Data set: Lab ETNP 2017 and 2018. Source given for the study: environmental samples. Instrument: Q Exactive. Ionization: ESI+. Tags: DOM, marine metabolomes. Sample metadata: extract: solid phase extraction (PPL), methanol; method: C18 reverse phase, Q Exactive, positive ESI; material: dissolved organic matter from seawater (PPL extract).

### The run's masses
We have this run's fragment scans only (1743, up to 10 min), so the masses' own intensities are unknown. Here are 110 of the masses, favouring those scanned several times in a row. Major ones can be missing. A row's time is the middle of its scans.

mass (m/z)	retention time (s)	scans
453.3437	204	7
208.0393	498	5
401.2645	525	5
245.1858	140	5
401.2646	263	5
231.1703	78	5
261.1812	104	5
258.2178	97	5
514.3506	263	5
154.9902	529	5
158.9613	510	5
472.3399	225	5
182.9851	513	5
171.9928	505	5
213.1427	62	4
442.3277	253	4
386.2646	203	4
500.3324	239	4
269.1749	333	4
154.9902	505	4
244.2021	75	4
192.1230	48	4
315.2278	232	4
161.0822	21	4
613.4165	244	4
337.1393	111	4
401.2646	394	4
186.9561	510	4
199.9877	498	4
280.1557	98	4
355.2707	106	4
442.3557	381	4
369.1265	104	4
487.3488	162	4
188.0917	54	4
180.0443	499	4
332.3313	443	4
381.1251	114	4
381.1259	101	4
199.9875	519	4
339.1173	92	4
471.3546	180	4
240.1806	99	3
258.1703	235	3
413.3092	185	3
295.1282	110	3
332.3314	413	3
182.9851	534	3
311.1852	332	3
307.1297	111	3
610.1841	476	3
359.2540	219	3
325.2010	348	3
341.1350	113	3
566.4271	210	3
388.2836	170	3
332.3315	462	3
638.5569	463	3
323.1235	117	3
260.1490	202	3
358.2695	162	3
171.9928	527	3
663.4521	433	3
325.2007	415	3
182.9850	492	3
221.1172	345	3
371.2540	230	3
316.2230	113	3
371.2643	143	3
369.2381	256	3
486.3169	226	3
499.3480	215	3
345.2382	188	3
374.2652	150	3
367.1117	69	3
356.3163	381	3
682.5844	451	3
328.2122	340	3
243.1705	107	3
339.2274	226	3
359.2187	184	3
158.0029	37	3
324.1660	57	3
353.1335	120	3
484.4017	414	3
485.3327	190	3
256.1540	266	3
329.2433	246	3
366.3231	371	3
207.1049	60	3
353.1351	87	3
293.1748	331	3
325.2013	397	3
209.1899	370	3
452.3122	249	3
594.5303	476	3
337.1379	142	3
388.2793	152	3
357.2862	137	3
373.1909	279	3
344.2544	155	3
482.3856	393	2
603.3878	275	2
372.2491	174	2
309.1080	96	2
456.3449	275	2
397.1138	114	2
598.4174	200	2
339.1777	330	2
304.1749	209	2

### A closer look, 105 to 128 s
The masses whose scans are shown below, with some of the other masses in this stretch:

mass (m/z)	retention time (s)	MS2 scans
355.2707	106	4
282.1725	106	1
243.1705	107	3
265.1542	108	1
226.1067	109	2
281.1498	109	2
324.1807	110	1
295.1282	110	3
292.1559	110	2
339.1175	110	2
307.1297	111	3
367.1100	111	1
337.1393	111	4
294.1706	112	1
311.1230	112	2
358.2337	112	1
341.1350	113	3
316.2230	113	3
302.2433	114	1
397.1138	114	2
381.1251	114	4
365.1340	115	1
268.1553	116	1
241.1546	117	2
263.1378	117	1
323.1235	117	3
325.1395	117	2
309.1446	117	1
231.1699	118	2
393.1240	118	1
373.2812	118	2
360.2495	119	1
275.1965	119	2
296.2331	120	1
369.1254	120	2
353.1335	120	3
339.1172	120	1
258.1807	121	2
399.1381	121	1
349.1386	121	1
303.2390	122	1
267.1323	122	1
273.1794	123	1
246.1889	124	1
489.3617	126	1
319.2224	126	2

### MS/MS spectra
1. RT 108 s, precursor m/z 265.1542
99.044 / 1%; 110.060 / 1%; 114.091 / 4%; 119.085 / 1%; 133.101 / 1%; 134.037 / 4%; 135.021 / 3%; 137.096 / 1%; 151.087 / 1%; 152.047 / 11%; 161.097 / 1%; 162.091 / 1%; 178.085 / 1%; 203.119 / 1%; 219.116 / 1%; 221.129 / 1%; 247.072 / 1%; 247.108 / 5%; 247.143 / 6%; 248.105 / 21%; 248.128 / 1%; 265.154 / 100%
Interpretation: Tentative composition C14H21N2O3+.

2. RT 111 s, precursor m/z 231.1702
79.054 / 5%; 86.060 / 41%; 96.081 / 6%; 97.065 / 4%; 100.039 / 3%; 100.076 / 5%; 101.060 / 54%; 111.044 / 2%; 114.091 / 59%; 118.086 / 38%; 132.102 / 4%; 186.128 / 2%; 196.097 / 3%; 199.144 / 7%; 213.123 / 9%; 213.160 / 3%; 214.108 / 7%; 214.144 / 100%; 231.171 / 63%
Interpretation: C11H23N2O3+; most likely C11H22N2O3 as [M+H]+. No structure assigned. Likely class: Carboxylic acids and derivatives.
Candidates for C11H22N2O3 [M+H]+, with the chance of each: methyl 4-(6-aminohexanoylamino)butanoate, COC(=O)CCCNC(=O)CCCCCN: 0.10; 4-(7-aminoheptanoylamino)butanoic acid, NCCCCCCC(=O)NCCCC(=O)O: 0.04; 2-(6-aminohexanoylamino)-3-methylbutanoic acid, CC(C)C(NC(=O)CCCCCN)C(=O)O: 0.03; not listed: 0.83
Fragment ions: 231.171 C11H23N2O3+ precursor; 214.144 C11H20NO3+; 199.144 C10H19N2O2+; 118.086 C5H12NO2+; 114.091 C6H12NO+; 101.060 C5H9O2+; 100.076 C5H10NO+; 96.081 C6H10N+; 86.060 C4H8NO+; 79.054 C6H7+

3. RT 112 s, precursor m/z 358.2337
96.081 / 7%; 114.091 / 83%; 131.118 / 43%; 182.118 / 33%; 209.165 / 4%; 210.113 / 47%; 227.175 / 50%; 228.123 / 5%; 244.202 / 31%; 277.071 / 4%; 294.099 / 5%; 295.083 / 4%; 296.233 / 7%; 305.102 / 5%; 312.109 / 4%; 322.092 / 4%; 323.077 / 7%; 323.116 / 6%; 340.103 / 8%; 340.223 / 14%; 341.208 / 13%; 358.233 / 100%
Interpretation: C17H32N3O5+; most likely C17H31N3O5 as [M+H]+. No structure assigned.
Fragment ions: 358.233 C17H32N3O5+ precursor; 341.208 C17H29N2O5+; 340.223 C17H30N3O4+; 296.233 C16H30N3O2+; 244.202 C12H26N3O2+; 228.123 C11H18NO4+; 227.175 C12H23N2O2+; 210.113 C11H16NO3+; 209.165 C12H21N2O+; 182.118 C10H16NO2+; 131.118 C6H15N2O+; 114.091 C6H12NO+; 96.081 C6H10N+

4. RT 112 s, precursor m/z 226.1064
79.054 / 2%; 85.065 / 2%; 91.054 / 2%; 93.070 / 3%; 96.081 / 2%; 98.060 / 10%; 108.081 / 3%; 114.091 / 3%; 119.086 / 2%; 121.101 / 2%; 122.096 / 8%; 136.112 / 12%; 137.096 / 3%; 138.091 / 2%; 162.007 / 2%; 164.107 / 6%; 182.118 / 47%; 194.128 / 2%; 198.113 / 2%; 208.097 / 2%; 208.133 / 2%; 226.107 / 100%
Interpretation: Tentative composition C11H16NO4+. Possibly formed in the source.
Fragment ions: 226.107 C11H16NO4+ precursor; 208.097 C11H14NO3+; 182.118 C10H16NO2+; 164.107 C10H14NO+; 137.096 C9H13O+; 136.112 C9H14N+; 122.096 C8H12N+; 121.101 C9H13+; 114.091 C6H12NO+; 108.081 C7H10N+; 98.060 C5H8NO+; 93.070 C7H9+; 91.054 C7H7+

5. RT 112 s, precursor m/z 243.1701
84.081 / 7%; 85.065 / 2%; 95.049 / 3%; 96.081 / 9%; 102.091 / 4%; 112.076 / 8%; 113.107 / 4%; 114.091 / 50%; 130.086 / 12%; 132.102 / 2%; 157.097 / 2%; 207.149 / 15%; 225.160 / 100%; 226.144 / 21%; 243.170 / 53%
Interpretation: Composition C12H23N2O3+; not identified further.
Fragment ions: 243.170 C12H23N2O3+ precursor; 226.144 C12H20NO3+; 225.160 C12H21N2O2+; 207.149 C12H19N2O+; 130.086 C6H12NO2+; 114.091 C6H12NO+; 112.076 C6H10NO+; 96.081 C6H10N+; 84.081 C5H10N+

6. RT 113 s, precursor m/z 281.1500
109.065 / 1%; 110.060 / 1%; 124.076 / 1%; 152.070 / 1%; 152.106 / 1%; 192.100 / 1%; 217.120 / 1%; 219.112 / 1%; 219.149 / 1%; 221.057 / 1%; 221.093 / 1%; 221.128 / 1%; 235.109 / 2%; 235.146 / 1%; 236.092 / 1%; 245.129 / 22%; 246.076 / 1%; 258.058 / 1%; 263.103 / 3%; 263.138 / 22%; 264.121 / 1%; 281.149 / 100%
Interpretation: Composition C14H21N2O4+; not identified further.
Candidates for C14H20N2O4 [M+H]+, with the chance of each: NCCCC(NC(Cc1ccccc1)C(=O)O)C(=O)O: 0.16; 2,5-bis(propylamino)terephthalic acid, CCCNc1cc(C(=O)O)c(NCCC)cc1C(=O)O: 0.09; not listed: 0.75
Fragment ions: 281.149 C14H21N2O4+ precursor; 263.138 C14H19N2O3+; 245.129 C14H17N2O2+; 221.128 C12H17N2O2+

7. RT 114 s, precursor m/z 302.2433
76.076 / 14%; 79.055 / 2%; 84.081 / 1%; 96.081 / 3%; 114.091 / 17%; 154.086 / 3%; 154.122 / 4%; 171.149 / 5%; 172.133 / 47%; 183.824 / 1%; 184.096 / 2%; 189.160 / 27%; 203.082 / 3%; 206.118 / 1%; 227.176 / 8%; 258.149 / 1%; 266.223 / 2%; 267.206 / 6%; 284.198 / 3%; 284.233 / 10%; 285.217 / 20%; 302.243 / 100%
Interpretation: C15H32N3O3+; most likely C15H31N3O3 as [M+H]+. No structure assigned.
Fragment ions: 302.243 C15H32N3O3+ precursor; 285.217 C15H29N2O3+; 284.233 C15H30N3O2+; 267.206 C15H27N2O2+; 227.176 C12H23N2O2+; 189.160 C9H21N2O2+; 172.133 C9H18NO2+; 171.149 C9H19N2O+; 154.122 C9H16NO+; 154.086 C8H12NO2+; 114.091 C6H12NO+; 96.081 C6H10N+; 76.076 C3H10NO+

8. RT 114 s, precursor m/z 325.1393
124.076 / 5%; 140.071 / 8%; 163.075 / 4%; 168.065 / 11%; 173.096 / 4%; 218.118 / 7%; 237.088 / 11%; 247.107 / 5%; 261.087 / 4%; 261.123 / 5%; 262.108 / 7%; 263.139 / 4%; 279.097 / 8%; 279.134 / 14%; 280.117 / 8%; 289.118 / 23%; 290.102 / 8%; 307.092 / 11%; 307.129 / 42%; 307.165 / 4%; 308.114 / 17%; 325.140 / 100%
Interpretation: Composition C15H21N2O6+; not identified further.
Fragment ions: 325.140 C15H21N2O6+ precursor; 308.114 C15H18NO6+; 307.129 C15H19N2O5+; 290.102 C15H16NO5+; 289.118 C15H17N2O4+; 280.117 C14H18NO5+; 279.134 C14H19N2O4+; 279.097 C13H15N2O5+; 263.139 C14H19N2O3+; 262.108 C14H16NO4+; 261.123 C14H17N2O3+; 261.087 C13H13N2O4+; 247.107 C13H15N2O3+; 218.118 C13H16NO2+; 173.096 C12H13O+; 168.065 C8H10NO3+; 163.075 C10H11O2+; 140.071 C7H10NO2+; 124.076 C7H10NO+

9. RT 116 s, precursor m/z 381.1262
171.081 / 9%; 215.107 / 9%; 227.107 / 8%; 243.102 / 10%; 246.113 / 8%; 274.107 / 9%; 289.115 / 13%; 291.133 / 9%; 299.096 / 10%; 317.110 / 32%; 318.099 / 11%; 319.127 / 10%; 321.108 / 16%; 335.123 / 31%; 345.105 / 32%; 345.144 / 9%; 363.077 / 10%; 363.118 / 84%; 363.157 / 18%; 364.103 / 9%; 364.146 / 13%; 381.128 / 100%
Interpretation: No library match. Candidate ion formulas, none certain: C18H22FN2O4S+, score 0.22. Precursor loses 2 H2O to 345.105, CH2O2 + H2O to 317.110.

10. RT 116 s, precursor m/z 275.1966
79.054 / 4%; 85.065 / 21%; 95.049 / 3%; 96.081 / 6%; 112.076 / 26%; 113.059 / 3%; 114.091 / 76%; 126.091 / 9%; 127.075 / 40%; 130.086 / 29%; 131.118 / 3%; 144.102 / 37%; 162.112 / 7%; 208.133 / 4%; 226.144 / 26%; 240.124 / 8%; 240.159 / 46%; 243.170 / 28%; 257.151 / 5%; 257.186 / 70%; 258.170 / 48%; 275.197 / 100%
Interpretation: C13H27N2O4+; most likely C13H26N2O4 as [M+H]+. No structure assigned.
Fragment ions: 275.197 C13H27N2O4+ precursor; 258.170 C13H24NO4+; 257.186 C13H25N2O3+; 243.170 C12H23N2O3+; 240.159 C13H22NO3+; 226.144 C12H20NO3+; 208.133 C12H18NO2+; 162.112 C7H16NO3+; 144.102 C7H14NO2+; 131.118 C6H15N2O+; 130.086 C6H12NO2+; 127.075 C7H11O2+; 126.091 C7H12NO+; 114.091 C6H12NO+; 112.076 C6H10NO+; 96.081 C6H10N+; 95.049 C6H7O+; 85.065 C5H9O+; 79.054 C6H7+

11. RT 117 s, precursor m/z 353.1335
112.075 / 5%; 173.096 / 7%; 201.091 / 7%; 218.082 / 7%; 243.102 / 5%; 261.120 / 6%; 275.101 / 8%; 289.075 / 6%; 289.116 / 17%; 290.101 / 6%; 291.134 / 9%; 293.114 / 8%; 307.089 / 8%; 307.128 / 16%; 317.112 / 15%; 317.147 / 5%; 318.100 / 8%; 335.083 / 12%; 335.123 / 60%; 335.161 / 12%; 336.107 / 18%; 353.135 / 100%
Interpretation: Tentative composition C16H21N2O7+.
Fragment ions: 353.135 C16H21N2O7+ precursor; 336.107 C16H18NO7+; 335.123 C16H19N2O6+; 317.112 C16H17N2O5+; 307.128 C15H19N2O5+; 293.114 C14H17N2O5+; 291.134 C15H19N2O4+; 290.101 C15H16NO5+; 289.116 C12H19NO7+•; 275.101 C11H17NO7+•; 243.102 C15H15O3+; 218.082 C12H12NO3+; 201.091 C13H13O2+; 173.096 C12H13O+; 112.075 C6H10NO+

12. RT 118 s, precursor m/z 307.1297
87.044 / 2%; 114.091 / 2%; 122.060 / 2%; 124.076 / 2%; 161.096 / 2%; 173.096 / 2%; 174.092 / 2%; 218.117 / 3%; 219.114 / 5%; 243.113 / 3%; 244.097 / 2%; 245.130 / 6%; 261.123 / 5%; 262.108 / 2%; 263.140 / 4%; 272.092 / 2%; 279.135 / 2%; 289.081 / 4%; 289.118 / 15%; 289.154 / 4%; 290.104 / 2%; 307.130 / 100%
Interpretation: Tentative composition C15H19N2O5+.
Fragment ions: 307.130 C15H19N2O5+ precursor; 290.104 C15H16NO5+; 289.118 C15H17N2O4+; 279.135 C14H19N2O4+; 272.092 C15H14NO4+; 263.140 C14H19N2O3+; 262.108 C14H16NO4+; 261.123 C14H17N2O3+; 245.130 C14H17N2O2+; 244.097 C14H14NO3+; 243.113 C14H15N2O2+; 219.114 C12H15N2O2+; 218.117 C13H16NO2+; 174.092 C11H12NO+; 173.096 C12H13O+; 161.096 C11H13O+; 124.076 C7H10NO+; 122.060 C7H8NO+; 114.091 C6H12NO+; 87.044 C4H7O2+

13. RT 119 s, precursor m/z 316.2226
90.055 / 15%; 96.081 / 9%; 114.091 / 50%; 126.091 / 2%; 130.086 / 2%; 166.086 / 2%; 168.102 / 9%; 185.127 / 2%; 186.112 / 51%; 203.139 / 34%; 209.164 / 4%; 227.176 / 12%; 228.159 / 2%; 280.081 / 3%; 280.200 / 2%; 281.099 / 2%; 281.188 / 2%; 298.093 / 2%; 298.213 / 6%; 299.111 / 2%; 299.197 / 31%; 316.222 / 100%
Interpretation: C15H30N3O4+; most likely C15H29N3O4 as [M+H]+. No structure assigned. Likely class: Carboxylic acids and derivatives.
Candidates for C15H29N3O4 [M+H]+, with the chance of each: NCCCCCC(=O)NCCCCCC(=O)NCCC(=O)O (in silico): 0.21; not listed: 0.79
Fragment ions: 316.222 C15H30N3O4+ precursor; 299.197 C15H27N2O4+; 298.213 C15H28N3O3+; 227.176 C12H23N2O2+; 209.164 C12H21N2O+; 203.139 C9H19N2O3+; 186.112 C9H16NO3+; 168.102 C9H14NO2+; 166.086 C9H12NO2+; 114.091 C6H12NO+; 96.081 C6H10N+; 90.055 C3H8NO2+

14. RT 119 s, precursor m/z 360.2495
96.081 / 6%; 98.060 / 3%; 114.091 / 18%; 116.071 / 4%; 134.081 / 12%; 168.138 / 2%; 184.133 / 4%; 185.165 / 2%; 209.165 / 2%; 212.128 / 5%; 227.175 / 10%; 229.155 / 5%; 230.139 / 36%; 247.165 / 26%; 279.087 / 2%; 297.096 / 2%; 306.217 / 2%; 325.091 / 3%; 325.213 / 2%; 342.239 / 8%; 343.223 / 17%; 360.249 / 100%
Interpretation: C17H34N3O5+; most likely C17H33N3O5 as [M+H]+. No structure assigned.
Fragment ions: 360.249 C17H34N3O5+ precursor; 343.223 C17H31N2O5+; 342.239 C17H32N3O4+; 325.213 C17H29N2O4+; 306.217 C17H28N3O2+; 247.165 C11H23N2O4+; 230.139 C11H20NO4+; 229.155 C11H21N2O3+; 227.175 C12H23N2O2+; 212.128 C11H18NO3+; 209.165 C12H21N2O+; 185.165 C10H21N2O+; 184.133 C10H18NO2+; 168.138 C10H18NO+; 134.081 C5H12NO3+; 116.071 C5H10NO2+; 114.091 C6H12NO+; 98.060 C5H8NO+; 96.081 C6H10N+

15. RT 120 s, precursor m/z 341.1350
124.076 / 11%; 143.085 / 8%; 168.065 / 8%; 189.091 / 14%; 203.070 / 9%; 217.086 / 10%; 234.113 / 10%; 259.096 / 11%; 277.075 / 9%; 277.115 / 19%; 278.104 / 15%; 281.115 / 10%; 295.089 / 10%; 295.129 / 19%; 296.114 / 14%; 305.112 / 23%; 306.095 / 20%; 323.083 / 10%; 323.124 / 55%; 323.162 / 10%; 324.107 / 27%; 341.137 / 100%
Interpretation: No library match. Candidate ion formulas, none certain: C15H21N2O7+, score 0.72. If right, neutral C15H20N2O7, [M+H]+. Under C15H21N2O7+: peaks explained: 324.107 C15H18NO7+, 323.124 C15H19N2O6+, 305.112 C15H17N2O5+, 296.114 C14H18NO6+, 295.129 C14H19N2O5+, 281.115 C13H17N2O5+, 234.113 C13H16NO3+, 217.086 C13H13O3+, 203.070 C12H11O3+, 189.091 C12H13O2+, 168.065 C8H10NO3+, 143.085 C11H11+, 124.076 C7H10NO+. Precursor loses H2O to 323.124, CH3NO to 296.114, CH2O2 to 295.129, C2H4O2 to 281.115.

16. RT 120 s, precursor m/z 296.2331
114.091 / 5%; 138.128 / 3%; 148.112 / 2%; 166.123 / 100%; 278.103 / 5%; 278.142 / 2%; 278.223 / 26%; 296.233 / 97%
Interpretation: Composition C16H30N3O2+; not identified further.
Fragment ions: 296.233 C16H30N3O2+ precursor; 278.223 C16H28N3O+; 166.123 C10H16NO+; 114.091 C6H12NO+

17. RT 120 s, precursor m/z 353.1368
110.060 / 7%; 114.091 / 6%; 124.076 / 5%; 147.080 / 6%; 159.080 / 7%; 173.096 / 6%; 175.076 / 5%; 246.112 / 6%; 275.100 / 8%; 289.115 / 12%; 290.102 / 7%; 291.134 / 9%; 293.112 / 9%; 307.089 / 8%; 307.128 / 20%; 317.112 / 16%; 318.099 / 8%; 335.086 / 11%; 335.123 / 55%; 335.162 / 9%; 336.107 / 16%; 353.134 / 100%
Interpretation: Tentative composition C16H21N2O7+.
Fragment ions: 353.134 C16H21N2O7+ precursor; 336.107 C16H18NO7+; 335.123 C16H19N2O6+; 318.099 C16H16NO6+; 317.112 C16H17N2O5+; 307.128 C15H19N2O5+; 293.112 C14H17N2O5+; 291.134 C15H19N2O4+; 290.102 C15H16NO5+; 289.115 C12H19NO7+•; 275.100 C11H17NO7+•; 246.112 C14H16NO3+; 175.076 C11H11O2+; 173.096 C12H13O+; 159.080 C11H11O+; 147.080 C10H11O+; 124.076 C7H10NO+; 114.091 C6H12NO+; 110.060 C6H8NO+

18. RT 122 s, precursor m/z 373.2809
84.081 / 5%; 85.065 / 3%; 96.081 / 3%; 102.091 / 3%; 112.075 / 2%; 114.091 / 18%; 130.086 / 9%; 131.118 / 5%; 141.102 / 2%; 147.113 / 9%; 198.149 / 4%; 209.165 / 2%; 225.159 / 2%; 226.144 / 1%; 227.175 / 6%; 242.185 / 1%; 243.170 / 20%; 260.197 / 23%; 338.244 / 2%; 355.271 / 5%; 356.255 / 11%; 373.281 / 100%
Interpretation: C18H37N4O4+; most likely C18H36N4O4 as [M+H]+. No structure assigned. Likely class: Carboxylic acids and derivatives.
Fragment ions: 373.281 C18H37N4O4+ precursor; 356.255 C18H34N3O4+; 355.271 C18H35N4O3+; 338.244 C18H32N3O3+; 260.197 C12H26N3O3+; 243.170 C12H23N2O3+; 227.175 C12H23N2O2+; 226.144 C12H20NO3+; 225.159 C12H21N2O2+; 209.165 C12H21N2O+; 198.149 C11H20NO2+; 147.113 C6H15N2O2+; 141.102 C7H13N2O+; 131.118 C6H15N2O+; 130.086 C6H12NO2+; 114.091 C6H12NO+; 112.075 C6H10NO+; 102.091 C5H12NO+; 96.081 C6H10N+; 85.065 C5H9O+; 84.081 C5H10N+

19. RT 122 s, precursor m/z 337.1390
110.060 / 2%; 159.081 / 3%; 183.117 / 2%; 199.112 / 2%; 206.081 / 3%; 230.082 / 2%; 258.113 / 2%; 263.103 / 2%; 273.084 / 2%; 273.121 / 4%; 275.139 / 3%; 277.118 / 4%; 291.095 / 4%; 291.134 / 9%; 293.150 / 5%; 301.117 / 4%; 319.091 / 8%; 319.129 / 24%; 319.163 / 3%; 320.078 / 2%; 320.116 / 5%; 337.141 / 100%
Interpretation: Tentative composition C16H21N2O6+.
Fragment ions: 337.141 C16H21N2O6+ precursor; 319.129 C16H19N2O5+; 301.117 C16H17N2O4+; 293.150 C15H21N2O4+; 291.134 C15H19N2O4+; 277.118 C14H17N2O4+; 275.139 C15H19N2O3+; 273.121 C12H19NO6+•; 263.103 C13H15N2O4+; 258.113 C15H16NO3+; 230.082 C13H12NO3+; 206.081 C11H12NO3+; 199.112 C14H15O+; 183.117 C14H15+; 159.081 C11H11O+; 110.060 C6H8NO+

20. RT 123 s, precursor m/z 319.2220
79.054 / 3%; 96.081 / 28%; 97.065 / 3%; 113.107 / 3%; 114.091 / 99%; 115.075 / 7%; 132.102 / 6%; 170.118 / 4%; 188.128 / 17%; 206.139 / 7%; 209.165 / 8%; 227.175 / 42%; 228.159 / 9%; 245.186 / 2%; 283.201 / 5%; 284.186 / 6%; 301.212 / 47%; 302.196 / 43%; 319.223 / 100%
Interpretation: C15H31N2O5+; most likely C15H30N2O5 as [M+H]+. No structure assigned. Likely class: Fatty Acyls.
Candidates for C15H30N2O5 [M+H]+, with the chance of each: NCCCCCC(=O)NCCCCCC(=O)OCC(O)CO (in silico): 0.21; not listed: 0.79
Fragment ions: 319.223 C15H31N2O5+ precursor; 302.196 C15H28NO5+; 301.212 C15H29N2O4+; 284.186 C15H26NO4+; 283.201 C15H27N2O3+; 228.159 C12H22NO3+; 227.175 C12H23N2O2+; 209.165 C12H21N2O+; 206.139 C9H20NO4+; 188.128 C9H18NO3+; 132.102 C6H14NO2+; 115.075 C6H11O2+; 114.091 C6H12NO+; 96.081 C6H10N+

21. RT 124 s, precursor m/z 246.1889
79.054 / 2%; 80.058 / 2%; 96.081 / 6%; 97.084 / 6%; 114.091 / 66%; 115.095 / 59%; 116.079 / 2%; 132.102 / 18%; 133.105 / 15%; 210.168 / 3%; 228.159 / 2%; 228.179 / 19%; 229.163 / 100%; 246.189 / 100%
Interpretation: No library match. No formula scored well. Precursor loses NH3 to 229.163, H2O to 228.179. Low-mass fragments fit 114.091 C6H12NO+.

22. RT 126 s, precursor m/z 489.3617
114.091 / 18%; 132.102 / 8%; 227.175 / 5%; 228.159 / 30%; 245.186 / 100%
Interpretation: Composition C24H49N4O6+; not identified further.
Fragment ions: 245.186 C12H25N2O3+; 228.159 C12H22NO3+; 227.175 C12H23N2O2+; 132.102 C6H14NO2+; 114.091 C6H12NO+

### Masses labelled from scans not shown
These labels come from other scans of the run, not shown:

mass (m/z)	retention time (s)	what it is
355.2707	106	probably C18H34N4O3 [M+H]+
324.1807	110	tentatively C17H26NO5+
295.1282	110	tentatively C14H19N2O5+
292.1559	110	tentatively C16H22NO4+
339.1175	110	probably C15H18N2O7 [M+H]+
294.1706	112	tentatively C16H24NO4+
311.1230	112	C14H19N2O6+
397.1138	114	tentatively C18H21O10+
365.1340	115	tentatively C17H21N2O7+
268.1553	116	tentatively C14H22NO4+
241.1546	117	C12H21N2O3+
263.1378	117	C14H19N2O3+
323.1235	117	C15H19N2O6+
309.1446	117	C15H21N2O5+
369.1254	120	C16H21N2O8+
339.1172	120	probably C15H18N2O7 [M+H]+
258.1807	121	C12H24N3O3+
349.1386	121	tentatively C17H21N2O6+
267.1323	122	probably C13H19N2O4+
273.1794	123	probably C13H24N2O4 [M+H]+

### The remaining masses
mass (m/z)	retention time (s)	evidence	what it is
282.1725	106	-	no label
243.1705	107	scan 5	C12H23N2O3+
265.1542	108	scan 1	tentatively C14H21N2O3+
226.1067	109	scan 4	tentatively C11H16NO4+
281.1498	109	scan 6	C14H21N2O4+
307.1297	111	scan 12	tentatively C15H19N2O5+
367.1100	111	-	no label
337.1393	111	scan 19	tentatively C16H21N2O6+
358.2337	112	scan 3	probably C17H31N3O5 [M+H]+
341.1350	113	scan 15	no label
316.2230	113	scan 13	probably C15H29N3O4 [M+H]+
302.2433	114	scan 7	probably C15H31N3O3 [M+H]+
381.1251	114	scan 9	no label
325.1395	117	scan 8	C15H21N2O6+
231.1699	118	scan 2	probably C11H22N2O3 [M+H]+
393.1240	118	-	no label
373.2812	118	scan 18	probably C18H36N4O4 [M+H]+
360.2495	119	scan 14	probably C17H33N3O5 [M+H]+
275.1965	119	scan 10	probably C13H26N2O4 [M+H]+
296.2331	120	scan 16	C16H30N3O2+
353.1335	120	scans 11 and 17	tentatively C16H21N2O7+
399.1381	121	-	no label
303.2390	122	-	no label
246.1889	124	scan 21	no label
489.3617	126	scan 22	C24H49N4O6+
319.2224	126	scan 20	probably C15H30N2O5 [M+H]+